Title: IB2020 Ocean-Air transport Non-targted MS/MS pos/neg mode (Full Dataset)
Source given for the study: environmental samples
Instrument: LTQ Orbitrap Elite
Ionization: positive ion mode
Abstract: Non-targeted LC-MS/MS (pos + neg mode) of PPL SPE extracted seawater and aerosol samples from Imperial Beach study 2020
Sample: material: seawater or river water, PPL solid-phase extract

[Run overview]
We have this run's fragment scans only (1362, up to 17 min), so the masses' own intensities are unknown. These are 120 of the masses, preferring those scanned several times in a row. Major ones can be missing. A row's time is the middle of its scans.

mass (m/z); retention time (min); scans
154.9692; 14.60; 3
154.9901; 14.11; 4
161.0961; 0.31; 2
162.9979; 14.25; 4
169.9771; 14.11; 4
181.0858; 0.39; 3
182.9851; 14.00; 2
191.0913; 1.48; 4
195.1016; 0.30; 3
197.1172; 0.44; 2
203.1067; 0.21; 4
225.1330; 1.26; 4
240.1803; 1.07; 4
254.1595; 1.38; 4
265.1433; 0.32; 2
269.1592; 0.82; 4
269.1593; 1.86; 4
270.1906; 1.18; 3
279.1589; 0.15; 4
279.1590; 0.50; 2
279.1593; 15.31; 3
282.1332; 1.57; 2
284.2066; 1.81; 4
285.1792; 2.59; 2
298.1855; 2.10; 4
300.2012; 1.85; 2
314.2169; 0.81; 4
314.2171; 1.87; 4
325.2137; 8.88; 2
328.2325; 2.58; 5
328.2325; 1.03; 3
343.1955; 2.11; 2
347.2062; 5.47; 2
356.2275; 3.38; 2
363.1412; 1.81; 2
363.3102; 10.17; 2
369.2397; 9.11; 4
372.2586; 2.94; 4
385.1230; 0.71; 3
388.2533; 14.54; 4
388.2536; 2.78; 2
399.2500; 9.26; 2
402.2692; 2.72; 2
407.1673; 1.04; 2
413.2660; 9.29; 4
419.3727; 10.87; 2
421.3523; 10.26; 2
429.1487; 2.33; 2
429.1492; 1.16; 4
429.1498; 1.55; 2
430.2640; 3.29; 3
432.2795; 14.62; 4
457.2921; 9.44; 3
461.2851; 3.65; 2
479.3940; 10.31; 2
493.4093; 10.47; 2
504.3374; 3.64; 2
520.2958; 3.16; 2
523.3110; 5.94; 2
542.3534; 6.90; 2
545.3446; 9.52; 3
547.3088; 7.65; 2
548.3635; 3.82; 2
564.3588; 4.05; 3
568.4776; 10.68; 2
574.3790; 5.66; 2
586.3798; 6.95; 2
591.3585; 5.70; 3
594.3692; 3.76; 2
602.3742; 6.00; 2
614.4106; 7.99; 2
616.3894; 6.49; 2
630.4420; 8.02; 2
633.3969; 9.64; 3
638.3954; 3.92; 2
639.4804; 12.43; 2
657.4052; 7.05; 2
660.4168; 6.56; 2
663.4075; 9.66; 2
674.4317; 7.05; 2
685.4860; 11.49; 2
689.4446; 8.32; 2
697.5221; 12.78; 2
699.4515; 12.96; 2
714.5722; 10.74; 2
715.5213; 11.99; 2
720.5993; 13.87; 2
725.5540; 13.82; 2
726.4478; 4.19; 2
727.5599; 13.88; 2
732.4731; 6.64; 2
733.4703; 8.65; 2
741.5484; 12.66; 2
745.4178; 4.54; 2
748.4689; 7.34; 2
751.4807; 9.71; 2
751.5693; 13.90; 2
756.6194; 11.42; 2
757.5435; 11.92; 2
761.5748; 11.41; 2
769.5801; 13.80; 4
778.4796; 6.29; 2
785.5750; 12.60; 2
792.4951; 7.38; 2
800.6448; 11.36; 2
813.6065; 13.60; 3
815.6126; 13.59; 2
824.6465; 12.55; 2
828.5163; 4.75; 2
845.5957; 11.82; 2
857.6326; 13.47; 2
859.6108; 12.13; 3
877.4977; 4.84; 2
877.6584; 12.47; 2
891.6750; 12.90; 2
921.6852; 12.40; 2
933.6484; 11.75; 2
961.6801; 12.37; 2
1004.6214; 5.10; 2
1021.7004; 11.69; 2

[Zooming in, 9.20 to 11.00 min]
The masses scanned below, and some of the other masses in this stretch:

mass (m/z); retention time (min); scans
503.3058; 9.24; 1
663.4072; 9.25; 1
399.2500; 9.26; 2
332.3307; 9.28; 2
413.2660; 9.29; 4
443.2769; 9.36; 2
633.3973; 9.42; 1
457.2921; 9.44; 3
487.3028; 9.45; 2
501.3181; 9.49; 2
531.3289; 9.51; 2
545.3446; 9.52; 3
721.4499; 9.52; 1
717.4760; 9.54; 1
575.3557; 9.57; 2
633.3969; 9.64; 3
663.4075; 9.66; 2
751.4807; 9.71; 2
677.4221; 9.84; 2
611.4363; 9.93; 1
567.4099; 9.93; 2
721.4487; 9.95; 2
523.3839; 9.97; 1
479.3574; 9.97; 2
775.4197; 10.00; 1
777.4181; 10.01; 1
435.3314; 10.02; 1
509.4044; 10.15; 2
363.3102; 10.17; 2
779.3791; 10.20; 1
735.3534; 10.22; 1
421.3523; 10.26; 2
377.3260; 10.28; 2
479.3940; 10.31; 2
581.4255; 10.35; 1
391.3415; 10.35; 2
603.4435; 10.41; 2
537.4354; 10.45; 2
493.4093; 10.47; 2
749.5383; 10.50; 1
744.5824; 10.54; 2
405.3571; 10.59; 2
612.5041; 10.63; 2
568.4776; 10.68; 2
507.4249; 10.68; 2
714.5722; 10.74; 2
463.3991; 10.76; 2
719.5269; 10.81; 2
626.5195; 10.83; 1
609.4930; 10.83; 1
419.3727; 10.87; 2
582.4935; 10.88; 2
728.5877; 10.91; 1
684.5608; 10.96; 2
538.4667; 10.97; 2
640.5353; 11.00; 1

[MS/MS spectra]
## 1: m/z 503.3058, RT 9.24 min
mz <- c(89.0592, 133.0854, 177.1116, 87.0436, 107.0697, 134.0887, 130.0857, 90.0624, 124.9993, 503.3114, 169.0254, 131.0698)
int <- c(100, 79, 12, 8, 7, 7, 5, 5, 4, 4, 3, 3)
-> undecaethylene glycol, C22H46O12, [M+H]+, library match (level 2). SMILES OCCOCCOCCOCCOCCOCCOCCOCCOCCOCCOCCO. Compound class: Organic oxygen compounds > Organooxygen compounds.
Peak formulas, by exact mass:
- 87.0436 = C4H7O2+
- 89.0592 = C4H9O2+ (*CCOCCO)
- 107.0697 = C4H11O3+ (*OCCOCCO)
- 131.0698 = C6H11O3+

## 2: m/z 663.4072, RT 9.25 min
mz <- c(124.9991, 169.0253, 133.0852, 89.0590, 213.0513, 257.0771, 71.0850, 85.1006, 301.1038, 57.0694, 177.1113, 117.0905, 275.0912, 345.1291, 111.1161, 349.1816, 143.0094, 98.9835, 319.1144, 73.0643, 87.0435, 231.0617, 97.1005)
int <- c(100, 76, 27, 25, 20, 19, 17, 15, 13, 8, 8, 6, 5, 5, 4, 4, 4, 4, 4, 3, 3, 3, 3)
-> Tentatively CCCCCCCCCCCCOCCOCCOCCOCCOCCOCCOCCOCCOCCOP(=O)(O)O or a related isomer (C30H63O13P, [M+H]+). Likely class: Organic phosphoric acids and derivatives.
Peak formulas, by exact mass:
- 57.0694 = C4H9+
- 71.0850 = C5H11+
- 85.1006 = C6H13+
- 89.0590 = C4H9O2+
- 98.9835 = H4O4P+
- 111.1161 = C8H15+
- 117.0905 = C6H13O2+
- 124.9991 = C2H6O4P+
- 143.0094 = C2H8O5P+
- 169.0253 = C4H10O5P+
- 213.0513 = C6H14O6P+
- 257.0771 = C8H18O7P+
- 301.1038 = C10H22O8P+
- 319.1144 = C10H24O9P+
- 345.1291 = C12H26O9P+

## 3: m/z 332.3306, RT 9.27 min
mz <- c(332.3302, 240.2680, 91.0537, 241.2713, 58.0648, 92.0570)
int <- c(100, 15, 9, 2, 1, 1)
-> [M]+ of C23H42N: Benzyl-dimethyl-tetradecylammonium, CCCCCCCCCCCCCC[N+](C)(C)Cc1ccccc1, or an isomer much like it. Likely class: Benzene and substituted derivatives.
Peak formulas, by exact mass:
- 58.0648 = C3H8N+
- 91.0537 = C7H7+
- 240.2680 = C16H34N+ (loss of C7H8)
- 332.3302 = C23H42N+ (precursor)

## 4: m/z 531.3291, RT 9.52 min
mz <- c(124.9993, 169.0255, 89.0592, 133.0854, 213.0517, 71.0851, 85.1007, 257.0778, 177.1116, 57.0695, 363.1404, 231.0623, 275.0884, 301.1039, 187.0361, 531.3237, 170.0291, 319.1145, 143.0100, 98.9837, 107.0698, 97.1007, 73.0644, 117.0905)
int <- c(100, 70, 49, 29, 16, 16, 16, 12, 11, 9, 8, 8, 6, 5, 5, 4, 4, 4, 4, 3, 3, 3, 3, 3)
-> C24H52O10P+; most likely C24H51O10P as [M+H]+. No structure assigned. Likely class: Organic phosphoric acids and derivatives.
Structure candidates for C24H51O10P [M+H]+, most likely first:
- CCCCCCCCCCCCOCCOCCOCCOCCOCCOCCOP(=O)(O)O (in silico) 0.21
- other 0.79
Peak formulas, by exact mass:
- 57.0695 = C4H9+
- 71.0851 = C5H11+
- 85.1007 = C6H13+
- 89.0592 = C4H9O2+
- 124.9993 = C2H6O4P+
- 169.0255 = C4H10O5P+
- 187.0361 = C4H12O6P+
- 213.0517 = C6H14O6P+
- 231.0623 = C6H16O7P+
- 257.0778 = C8H18O7P+
- 275.0884 = C8H20O8P+
- 301.1039 = C10H22O8P+
- 363.1404 = C12H28O10P+ (loss of C12H24)
- 531.3237 = C24H52O10P+ (precursor)

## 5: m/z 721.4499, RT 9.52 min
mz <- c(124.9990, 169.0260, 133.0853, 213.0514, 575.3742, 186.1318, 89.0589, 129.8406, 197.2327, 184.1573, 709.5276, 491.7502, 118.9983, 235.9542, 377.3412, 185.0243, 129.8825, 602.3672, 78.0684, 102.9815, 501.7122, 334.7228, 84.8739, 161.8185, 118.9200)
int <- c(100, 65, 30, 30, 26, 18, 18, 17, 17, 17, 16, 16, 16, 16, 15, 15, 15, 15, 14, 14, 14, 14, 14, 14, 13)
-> By mass alone: 89.0589 C4H9O2+. Often a marker: 89.0589 (polyethylene glycol unit); isomers are possible.

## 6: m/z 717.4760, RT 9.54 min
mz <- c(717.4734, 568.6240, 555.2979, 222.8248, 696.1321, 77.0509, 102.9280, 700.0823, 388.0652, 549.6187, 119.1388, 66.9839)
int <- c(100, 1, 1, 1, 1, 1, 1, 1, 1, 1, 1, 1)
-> Tentative composition C36H70NaO12+. Another ion of the same compound would help confirm this.

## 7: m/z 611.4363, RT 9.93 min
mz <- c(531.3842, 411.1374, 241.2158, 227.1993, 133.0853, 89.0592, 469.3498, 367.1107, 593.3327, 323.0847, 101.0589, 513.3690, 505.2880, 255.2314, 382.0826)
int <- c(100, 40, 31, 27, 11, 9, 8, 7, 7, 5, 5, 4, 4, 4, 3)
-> By mass alone: 101.0589 C5H9O2+, 89.0592 C4H9O2+.

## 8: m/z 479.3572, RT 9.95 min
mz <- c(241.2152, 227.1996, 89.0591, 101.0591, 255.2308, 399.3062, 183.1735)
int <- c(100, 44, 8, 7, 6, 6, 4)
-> Formula candidates: C25H51O8+, score 0.77. Top candidate: [M+H]+ of C25H50O8. Under C25H51O8+: assigned ions: 255.2308 C16H31O2+, 241.2152 C15H29O2+, 227.1996 C14H27O2+, 101.0591 C5H9O2+, 89.0591 C4H9O2+.

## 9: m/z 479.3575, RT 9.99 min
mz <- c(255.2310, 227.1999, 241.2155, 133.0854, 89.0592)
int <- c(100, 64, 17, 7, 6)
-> Best formula C25H50O8 as [M+H]+; not identified further.
Peak formulas, by exact mass:
- 89.0592 = C4H9O2+
- 227.1999 = C14H27O2+
- 241.2155 = C15H29O2+
- 255.2310 = C16H31O2+

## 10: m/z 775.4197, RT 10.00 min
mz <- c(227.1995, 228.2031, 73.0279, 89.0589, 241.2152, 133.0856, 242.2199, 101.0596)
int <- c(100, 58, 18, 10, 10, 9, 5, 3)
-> By mass alone: 89.0589 C4H9O2+, 73.0279 C3H5O2+.

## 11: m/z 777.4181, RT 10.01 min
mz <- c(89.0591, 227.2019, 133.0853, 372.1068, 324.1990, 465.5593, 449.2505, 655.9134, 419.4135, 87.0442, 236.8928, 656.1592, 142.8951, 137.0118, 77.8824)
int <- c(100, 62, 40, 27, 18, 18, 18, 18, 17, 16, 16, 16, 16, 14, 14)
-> By mass alone: 89.0591 C4H9O2+. Often a marker: 89.0591 (polyethylene glycol unit); isomers are possible.

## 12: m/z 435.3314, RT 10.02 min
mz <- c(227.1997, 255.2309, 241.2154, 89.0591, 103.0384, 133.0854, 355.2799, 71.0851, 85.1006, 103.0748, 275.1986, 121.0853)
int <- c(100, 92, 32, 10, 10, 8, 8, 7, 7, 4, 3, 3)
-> Tentative composition C23H47O7+.
Peak formulas, by exact mass:
- 71.0851 = C5H11+
- 85.1006 = C6H13+
- 89.0591 = C4H9O2+
- 103.0384 = C4H7O3+
- 227.1997 = C14H27O2+
- 241.2154 = C15H29O2+ (loss of C8H18O5)
- 255.2309 = C16H31O2+ (loss of C7H16O5)

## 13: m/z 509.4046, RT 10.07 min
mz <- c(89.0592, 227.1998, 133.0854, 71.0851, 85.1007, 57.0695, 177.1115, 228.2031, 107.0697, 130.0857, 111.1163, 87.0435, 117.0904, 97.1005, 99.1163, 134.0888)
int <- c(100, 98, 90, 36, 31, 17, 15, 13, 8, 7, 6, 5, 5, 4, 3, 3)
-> The ion is C27H57O8+. Likely class: Organooxygen compounds.
Peak formulas, by exact mass:
- 57.0695 = C4H9+
- 71.0851 = C5H11+
- 85.1007 = C6H13+
- 87.0435 = C4H7O2+
- 107.0697 = C4H11O3+
- 111.1163 = C8H15+
- 117.0904 = C6H13O2+
- 227.1998 = C14H27O2+

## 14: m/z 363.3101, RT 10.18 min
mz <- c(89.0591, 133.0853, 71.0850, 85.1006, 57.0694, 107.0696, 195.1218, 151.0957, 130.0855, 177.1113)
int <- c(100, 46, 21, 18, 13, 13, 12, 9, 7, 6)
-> Putatively 3,6,9,12-Tetraoxatetracosan-1-ol (C20H42O5, [M+H]+): CCCCCCCCCCCCOCCOCCOCCOCCO Chain, branch and double-bond positions are not determined.
Peak formulas, by exact mass:
- 57.0694 = C4H9+
- 71.0850 = C5H11+
- 85.1006 = C6H13+
- 107.0696 = C4H11O3+
- 151.0957 = C6H15O4+
- 195.1218 = C8H19O5+ (loss of C12H24)

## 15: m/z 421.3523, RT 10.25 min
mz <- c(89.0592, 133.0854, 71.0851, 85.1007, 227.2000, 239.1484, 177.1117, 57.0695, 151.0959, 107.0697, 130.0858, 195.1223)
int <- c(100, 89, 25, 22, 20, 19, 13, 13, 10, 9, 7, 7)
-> C23H49O6+; most likely C23H48O6 as [M+H]+. No structure assigned. Likely class: Organooxygen compounds.
Peak formulas, by exact mass:
- 57.0695 = C4H9+
- 71.0851 = C5H11+
- 85.1007 = C6H13+
- 107.0697 = C4H11O3+
- 151.0959 = C6H15O4+
- 195.1223 = C8H19O5+
- 227.2000 = C14H27O2+
- 239.1484 = C10H23O6+ (loss of C13H26)

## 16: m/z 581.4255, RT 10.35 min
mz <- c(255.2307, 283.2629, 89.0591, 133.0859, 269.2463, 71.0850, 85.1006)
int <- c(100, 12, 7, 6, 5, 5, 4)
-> Tentatively CCCCCCCCCCCCCC(=O)OCCOCCOCCOCCOCCOCCOCCOCCO or a related isomer (C30H60O10, [M+H]+).
Peak formulas, by exact mass:
- 71.0850 = C5H11+
- 89.0591 = C4H9O2+
- 255.2307 = C16H31O2+
- 269.2463 = C17H33O2+

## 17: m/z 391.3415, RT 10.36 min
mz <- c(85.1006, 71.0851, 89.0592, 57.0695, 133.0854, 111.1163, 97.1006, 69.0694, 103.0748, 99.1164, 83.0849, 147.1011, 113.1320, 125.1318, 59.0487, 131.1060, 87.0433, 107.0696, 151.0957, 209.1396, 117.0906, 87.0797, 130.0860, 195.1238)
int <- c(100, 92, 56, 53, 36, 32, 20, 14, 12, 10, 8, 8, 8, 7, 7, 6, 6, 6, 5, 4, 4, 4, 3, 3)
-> C22H47O5+; most likely C22H46O5 as [M+H]+. No structure assigned. Likely class: Organooxygen compounds.
Structure candidates for C22H46O5 [M+H]+, most likely first:
- 2-[2-[2-(2-tetradecoxyethoxy)ethoxy]ethoxy]ethanol, CCCCCCCCCCCCCCOCCOCCOCCOCCO 0.16
- CCCCCCCCCCCCCOCC(C)OCCOCCOCCO (in silico) 0.03
- other 0.81
Peak formulas, by exact mass:
- 57.0695 = C4H9+
- 59.0487 = C3H7O+
- 69.0694 = C5H9+
- 71.0851 = C5H11+
- 83.0849 = C6H11+
- 85.1006 = C6H13+
- 87.0433 = C4H7O2+
- 97.1006 = C7H13+
- 99.1164 = C7H15+
- 103.0748 = C5H11O2+
- 107.0696 = C4H11O3+
- 111.1163 = C8H15+
- 113.1320 = C8H17+
- 125.1318 = C9H17+
- 131.1060 = C7H15O2+
- 147.1011 = C7H15O3+
- 151.0957 = C6H15O4+

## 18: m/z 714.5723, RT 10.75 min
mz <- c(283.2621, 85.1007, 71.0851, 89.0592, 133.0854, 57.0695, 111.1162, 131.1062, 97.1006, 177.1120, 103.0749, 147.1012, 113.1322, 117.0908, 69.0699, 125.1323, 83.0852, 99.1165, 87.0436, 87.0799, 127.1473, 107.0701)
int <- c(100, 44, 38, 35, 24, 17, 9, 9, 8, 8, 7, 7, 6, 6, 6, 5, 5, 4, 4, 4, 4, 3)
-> C37H80NO11+; most likely C37H76O11 as [M+NH4]+. No structure assigned. Likely class: Organooxygen compounds.
Peak formulas, by exact mass:
- 57.0695 = C4H9+
- 69.0699 = C5H9+
- 71.0851 = C5H11+
- 83.0852 = C6H11+
- 85.1007 = C6H13+
- 87.0436 = C4H7O2+
- 97.1006 = C7H13+
- 99.1165 = C7H15+
- 103.0749 = C5H11O2+
- 111.1162 = C8H15+
- 113.1322 = C8H17+
- 117.0908 = C6H13O2+
- 125.1323 = C9H17+
- 131.1062 = C7H15O2+
- 147.1012 = C7H15O3+
- 283.2621 = C18H35O2+

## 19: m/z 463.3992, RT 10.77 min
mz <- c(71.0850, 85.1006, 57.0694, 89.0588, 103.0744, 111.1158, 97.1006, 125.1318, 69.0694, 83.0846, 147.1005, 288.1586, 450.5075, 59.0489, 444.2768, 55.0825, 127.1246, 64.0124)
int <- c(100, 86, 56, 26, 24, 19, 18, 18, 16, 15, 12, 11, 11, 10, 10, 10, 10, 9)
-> Tentative composition C26H55O6+.
Structure candidates for C26H54O6 [M+H]+, most likely first:
- CCCCCCCCCCCCCOCC(C)OCC(C)OCC(C)OCCOCCO 0.40
- other 0.60
Peak formulas, by exact mass:
- 57.0694 = C4H9+
- 59.0489 = C3H7O+
- 69.0694 = C5H9+
- 71.0850 = C5H11+
- 83.0846 = C6H11+
- 85.1006 = C6H13+
- 97.1006 = C7H13+
- 103.0744 = C5H11O2+
- 111.1158 = C8H15+
- 125.1318 = C9H17+
- 147.1005 = C7H15O3+

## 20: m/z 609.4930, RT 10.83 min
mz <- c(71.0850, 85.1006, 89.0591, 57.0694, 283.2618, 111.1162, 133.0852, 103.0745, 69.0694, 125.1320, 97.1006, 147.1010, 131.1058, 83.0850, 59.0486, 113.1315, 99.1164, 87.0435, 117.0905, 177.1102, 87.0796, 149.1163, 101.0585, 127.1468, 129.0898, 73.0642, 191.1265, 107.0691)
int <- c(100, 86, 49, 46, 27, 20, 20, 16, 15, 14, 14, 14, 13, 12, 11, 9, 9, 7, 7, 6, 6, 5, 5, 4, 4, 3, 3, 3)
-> Tentatively CCCCCCCCCCCCOCC(C)OCC(C)OCC(C)OCC(C)OCC(C)OCCOCCOCCO or a related isomer (C33H68O9, [M+H]+). Likely class: Organooxygen compounds.
Structure candidates for C33H68O9 [M+H]+, most likely first:
- CCCCCCCCCCCCOCC(C)OCC(C)OCC(C)OCC(C)OCC(C)OCCOCCOCCO 0.36
- other 0.64
Peak formulas, by exact mass:
- 57.0694 = C4H9+
- 59.0486 = C3H7O+
- 69.0694 = C5H9+
- 71.0850 = C5H11+
- 83.0850 = C6H11+
- 85.1006 = C6H13+
- 87.0435 = C4H7O2+
- 87.0796 = C5H11O+
- 97.1006 = C7H13+
- 99.1164 = C7H15+
- 101.0585 = C5H9O2+
- 103.0745 = C5H11O2+
- 111.1162 = C8H15+
- 113.1315 = C8H17+
- 117.0905 = C6H13O2+
- 125.1320 = C9H17+
- 127.1468 = C9H19+
- 131.1058 = C7H15O2+
- 147.1010 = C7H15O3+
- 149.1163 = C7H17O3+
- 283.2618 = C18H35O2+

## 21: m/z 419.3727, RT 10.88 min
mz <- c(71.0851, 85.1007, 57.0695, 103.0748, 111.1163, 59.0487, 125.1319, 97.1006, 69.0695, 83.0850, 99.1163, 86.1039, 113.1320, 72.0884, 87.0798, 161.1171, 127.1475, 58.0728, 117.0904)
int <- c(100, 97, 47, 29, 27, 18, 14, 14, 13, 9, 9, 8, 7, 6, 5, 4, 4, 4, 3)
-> C24H51O5+; most likely C24H50O5 as [M+H]+. No structure assigned. Likely class: Organooxygen compounds.
Structure candidates for C24H50O5 [M+H]+, most likely first:
- CCCCCCCCCCCCOCC(C)OCC(C)OCC(C)OCC(C)O 0.09
- CCCCCCCCCCCCCOCC(C)OCC(C)OCC(C)OCCO (in silico) 0.03
- other 0.88
Peak formulas, by exact mass:
- 57.0695 = C4H9+
- 59.0487 = C3H7O+
- 69.0695 = C5H9+
- 71.0851 = C5H11+
- 83.0850 = C6H11+
- 85.1007 = C6H13+
- 87.0798 = C5H11O+
- 97.1006 = C7H13+
- 99.1163 = C7H15+
- 103.0748 = C5H11O2+
- 111.1163 = C8H15+
- 113.1320 = C8H17+
- 125.1319 = C9H17+
- 161.1171 = C8H17O3+

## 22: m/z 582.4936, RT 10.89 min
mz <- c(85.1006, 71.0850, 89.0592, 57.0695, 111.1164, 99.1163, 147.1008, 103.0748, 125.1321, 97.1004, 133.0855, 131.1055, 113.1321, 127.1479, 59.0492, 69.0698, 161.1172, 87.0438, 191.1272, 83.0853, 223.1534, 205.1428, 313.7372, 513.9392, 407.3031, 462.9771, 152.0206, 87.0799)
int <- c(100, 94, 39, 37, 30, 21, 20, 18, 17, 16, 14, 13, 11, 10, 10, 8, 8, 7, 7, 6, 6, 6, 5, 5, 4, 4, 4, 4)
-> C31H68NO8+; most likely C31H64O8 as [M+NH4]+. No structure assigned. Likely class: Organooxygen compounds.
Structure candidates for C31H64O8 [M+NH4]+, most likely first:
- CCCCCCCCCCCCCOCC(C)OCC(C)OCC(C)OCC(C)OCCOCCOCCO 0.11
- CCCCCCCCCCCCCOCCOCC(C)OCC(C)OCC(C)OCC(C)OCCOCCO (in silico) 0.09
- other 0.80
Peak formulas, by exact mass:
- 57.0695 = C4H9+
- 59.0492 = C3H7O+
- 69.0698 = C5H9+
- 71.0850 = C5H11+
- 83.0853 = C6H11+
- 85.1006 = C6H13+
- 87.0438 = C4H7O2+
- 97.1004 = C7H13+
- 99.1163 = C7H15+
- 103.0748 = C5H11O2+
- 111.1164 = C8H15+
- 113.1321 = C8H17+
- 125.1321 = C9H17+
- 127.1479 = C9H19+
- 131.1055 = C7H15O2+
- 147.1008 = C7H15O3+
- 161.1172 = C8H17O3+
- 191.1272 = C9H19O4+
- 205.1428 = C10H21O4+
- 223.1534 = C10H23O5+

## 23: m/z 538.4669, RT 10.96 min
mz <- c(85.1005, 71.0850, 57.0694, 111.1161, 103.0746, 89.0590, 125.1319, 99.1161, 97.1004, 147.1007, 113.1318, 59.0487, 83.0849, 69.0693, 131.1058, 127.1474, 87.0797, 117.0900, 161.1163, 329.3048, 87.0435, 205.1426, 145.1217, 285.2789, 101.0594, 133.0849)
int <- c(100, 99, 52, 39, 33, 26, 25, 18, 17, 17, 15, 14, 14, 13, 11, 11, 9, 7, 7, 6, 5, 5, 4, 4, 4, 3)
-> C29H64NO7+; most likely C29H60O7 as [M+NH4]+. No structure assigned. Likely class: Organooxygen compounds.
Structure candidates for C29H60O7 [M+NH4]+, most likely first:
- CCCCCCCCCCCCCOCC(C)OCC(C)OCC(C)OCC(C)OCCOCCO 0.25
- CCCCCCCCCCCCCCOCC(C)OCC(C)OCC(C)OCCOCCOCCO 0.04
- CCCCCCCCCCCCCCCOCC(C)OCC(C)OCCOCCOCCOCCO 0.03
- other 0.68
Peak formulas, by exact mass:
- 57.0694 = C4H9+
- 59.0487 = C3H7O+
- 69.0693 = C5H9+
- 71.0850 = C5H11+
- 83.0849 = C6H11+
- 85.1005 = C6H13+
- 87.0435 = C4H7O2+
- 87.0797 = C5H11O+
- 97.1004 = C7H13+
- 99.1161 = C7H15+
- 103.0746 = C5H11O2+
- 111.1161 = C8H15+
- 113.1318 = C8H17+
- 117.0900 = C6H13O2+
- 125.1319 = C9H17+
- 127.1474 = C9H19+
- 131.1058 = C7H15O2+
- 145.1217 = C8H17O2+
- 147.1007 = C7H15O3+
- 161.1163 = C8H17O3+
- 205.1426 = C10H21O4+

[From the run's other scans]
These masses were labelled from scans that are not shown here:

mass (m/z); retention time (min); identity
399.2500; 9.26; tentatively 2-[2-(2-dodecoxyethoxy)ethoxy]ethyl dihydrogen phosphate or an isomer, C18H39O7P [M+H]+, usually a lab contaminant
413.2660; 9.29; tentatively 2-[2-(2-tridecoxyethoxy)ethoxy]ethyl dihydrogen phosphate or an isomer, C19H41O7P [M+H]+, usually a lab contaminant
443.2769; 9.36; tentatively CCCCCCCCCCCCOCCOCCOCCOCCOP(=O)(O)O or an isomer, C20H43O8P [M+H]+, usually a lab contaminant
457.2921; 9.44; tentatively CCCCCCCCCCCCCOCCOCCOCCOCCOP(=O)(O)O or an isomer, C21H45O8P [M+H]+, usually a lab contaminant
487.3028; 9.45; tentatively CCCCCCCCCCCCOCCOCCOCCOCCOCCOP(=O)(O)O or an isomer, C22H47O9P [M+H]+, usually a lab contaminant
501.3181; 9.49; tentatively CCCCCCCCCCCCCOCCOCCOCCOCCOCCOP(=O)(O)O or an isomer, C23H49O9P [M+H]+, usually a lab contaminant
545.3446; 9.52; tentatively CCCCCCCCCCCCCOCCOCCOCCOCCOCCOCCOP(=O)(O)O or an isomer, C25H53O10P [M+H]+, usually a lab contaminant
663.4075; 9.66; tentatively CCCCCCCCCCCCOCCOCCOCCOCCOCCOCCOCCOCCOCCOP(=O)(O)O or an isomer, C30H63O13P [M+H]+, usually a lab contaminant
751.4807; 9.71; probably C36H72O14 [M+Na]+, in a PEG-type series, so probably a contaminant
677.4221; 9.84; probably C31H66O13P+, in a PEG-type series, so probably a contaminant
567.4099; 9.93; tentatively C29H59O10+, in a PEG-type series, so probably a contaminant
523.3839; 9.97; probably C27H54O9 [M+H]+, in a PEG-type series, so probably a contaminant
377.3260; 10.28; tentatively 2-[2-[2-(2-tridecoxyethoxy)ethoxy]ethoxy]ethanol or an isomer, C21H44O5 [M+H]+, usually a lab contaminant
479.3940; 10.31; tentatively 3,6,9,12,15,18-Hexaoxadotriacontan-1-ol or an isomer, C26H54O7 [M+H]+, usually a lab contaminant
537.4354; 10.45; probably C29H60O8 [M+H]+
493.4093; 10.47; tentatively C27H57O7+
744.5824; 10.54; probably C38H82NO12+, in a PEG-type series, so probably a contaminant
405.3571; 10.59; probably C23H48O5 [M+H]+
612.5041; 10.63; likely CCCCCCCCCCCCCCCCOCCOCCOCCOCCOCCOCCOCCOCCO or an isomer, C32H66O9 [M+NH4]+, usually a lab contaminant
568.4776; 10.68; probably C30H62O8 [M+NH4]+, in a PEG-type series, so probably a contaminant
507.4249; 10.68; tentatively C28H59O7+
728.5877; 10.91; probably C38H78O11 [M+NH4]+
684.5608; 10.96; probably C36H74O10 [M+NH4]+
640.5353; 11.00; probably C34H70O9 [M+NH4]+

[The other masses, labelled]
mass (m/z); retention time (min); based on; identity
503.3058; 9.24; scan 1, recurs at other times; putatively undecaethylene glycol, C22H46O12 [M+H]+, usually a lab contaminant (perhaps background, or a peak's tail)
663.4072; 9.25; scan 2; tentatively CCCCCCCCCCCCOCCOCCOCCOCCOCCOCCOCCOCCOCCOP(=O)(O)O or an isomer, C30H63O13P [M+H]+, usually a lab contaminant
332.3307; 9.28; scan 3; Benzyl-dimethyl-tetradecylammonium or an isomer, C23H42N [M]+, usually a lab contaminant
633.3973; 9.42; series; likely an ethoxylated polymer, in a series with steps of C2H4O
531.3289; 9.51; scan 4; probably C24H51O10P [M+H]+, in a PEG-type series, so probably a contaminant
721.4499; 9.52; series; likely an ethoxylated polymer, in a series with steps of C2H4O
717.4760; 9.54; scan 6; tentatively C36H70NaO12+
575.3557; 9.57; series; likely an ethoxylated polymer, in a series with steps of C2H4O
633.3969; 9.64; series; likely an ethoxylated polymer, in a series with steps of C2H4O
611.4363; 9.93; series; likely an ethoxylated polymer, in a series with steps of C2H4O
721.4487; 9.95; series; likely an ethoxylated polymer, in a series with steps of C2H4O
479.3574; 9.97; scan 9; probably C25H50O8 [M+H]+, in a PEG-type series, so probably a contaminant
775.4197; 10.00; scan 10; unknown
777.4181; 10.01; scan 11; unknown
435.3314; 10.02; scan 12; tentatively C23H47O7+, in a PEG-type series, so probably a contaminant
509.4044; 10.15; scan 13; C27H57O8+
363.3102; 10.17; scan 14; putatively 3,6,9,12-Tetraoxatetracosan-1-ol or an isomer, C20H42O5 [M+H]+, usually a lab contaminant
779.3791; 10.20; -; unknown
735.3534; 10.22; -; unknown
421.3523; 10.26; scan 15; probably C23H48O6 [M+H]+
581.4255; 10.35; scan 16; tentatively CCCCCCCCCCCCCC(=O)OCCOCCOCCOCCOCCOCCOCCOCCO or an isomer, C30H60O10 [M+H]+, usually a lab contaminant
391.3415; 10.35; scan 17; probably C22H46O5 [M+H]+
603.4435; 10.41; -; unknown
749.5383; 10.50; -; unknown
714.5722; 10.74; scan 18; probably C37H76O11 [M+NH4]+
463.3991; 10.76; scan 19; tentatively C26H55O6+
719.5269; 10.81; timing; probably [M+Na]+ of the molecule that gives 714.5722 (C37H76O11)
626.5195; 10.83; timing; probably [M+NH4]+ of the molecule that gives 609.4930 (C33H68O9), usually a lab contaminant
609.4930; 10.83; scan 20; tentatively CCCCCCCCCCCCOCC(C)OCC(C)OCC(C)OCC(C)OCC(C)OCCOCCOCCO or an isomer, C33H68O9 [M+H]+, usually a lab contaminant
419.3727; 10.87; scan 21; probably C24H50O5 [M+H]+
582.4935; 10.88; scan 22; probably C31H64O8 [M+NH4]+
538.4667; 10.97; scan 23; probably C29H60O7 [M+NH4]+

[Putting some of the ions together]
- At 10.74 min, 2 masses probably come from one molecule, C37H76O11: 714.5722 [M+NH4]+ and 719.5269 [M+Na]+.
- At 10.83 min, 2 masses probably come from one molecule, tentatively CCCCCCCCCCCCOCC(C)OCC(C)OCC(C)OCC(C)OCC(C)OCCOCCOCCO or an isomer (C33H68O9), usually a lab contaminant: 609.4930 [M+H]+ and 626.5195 [M+NH4]+.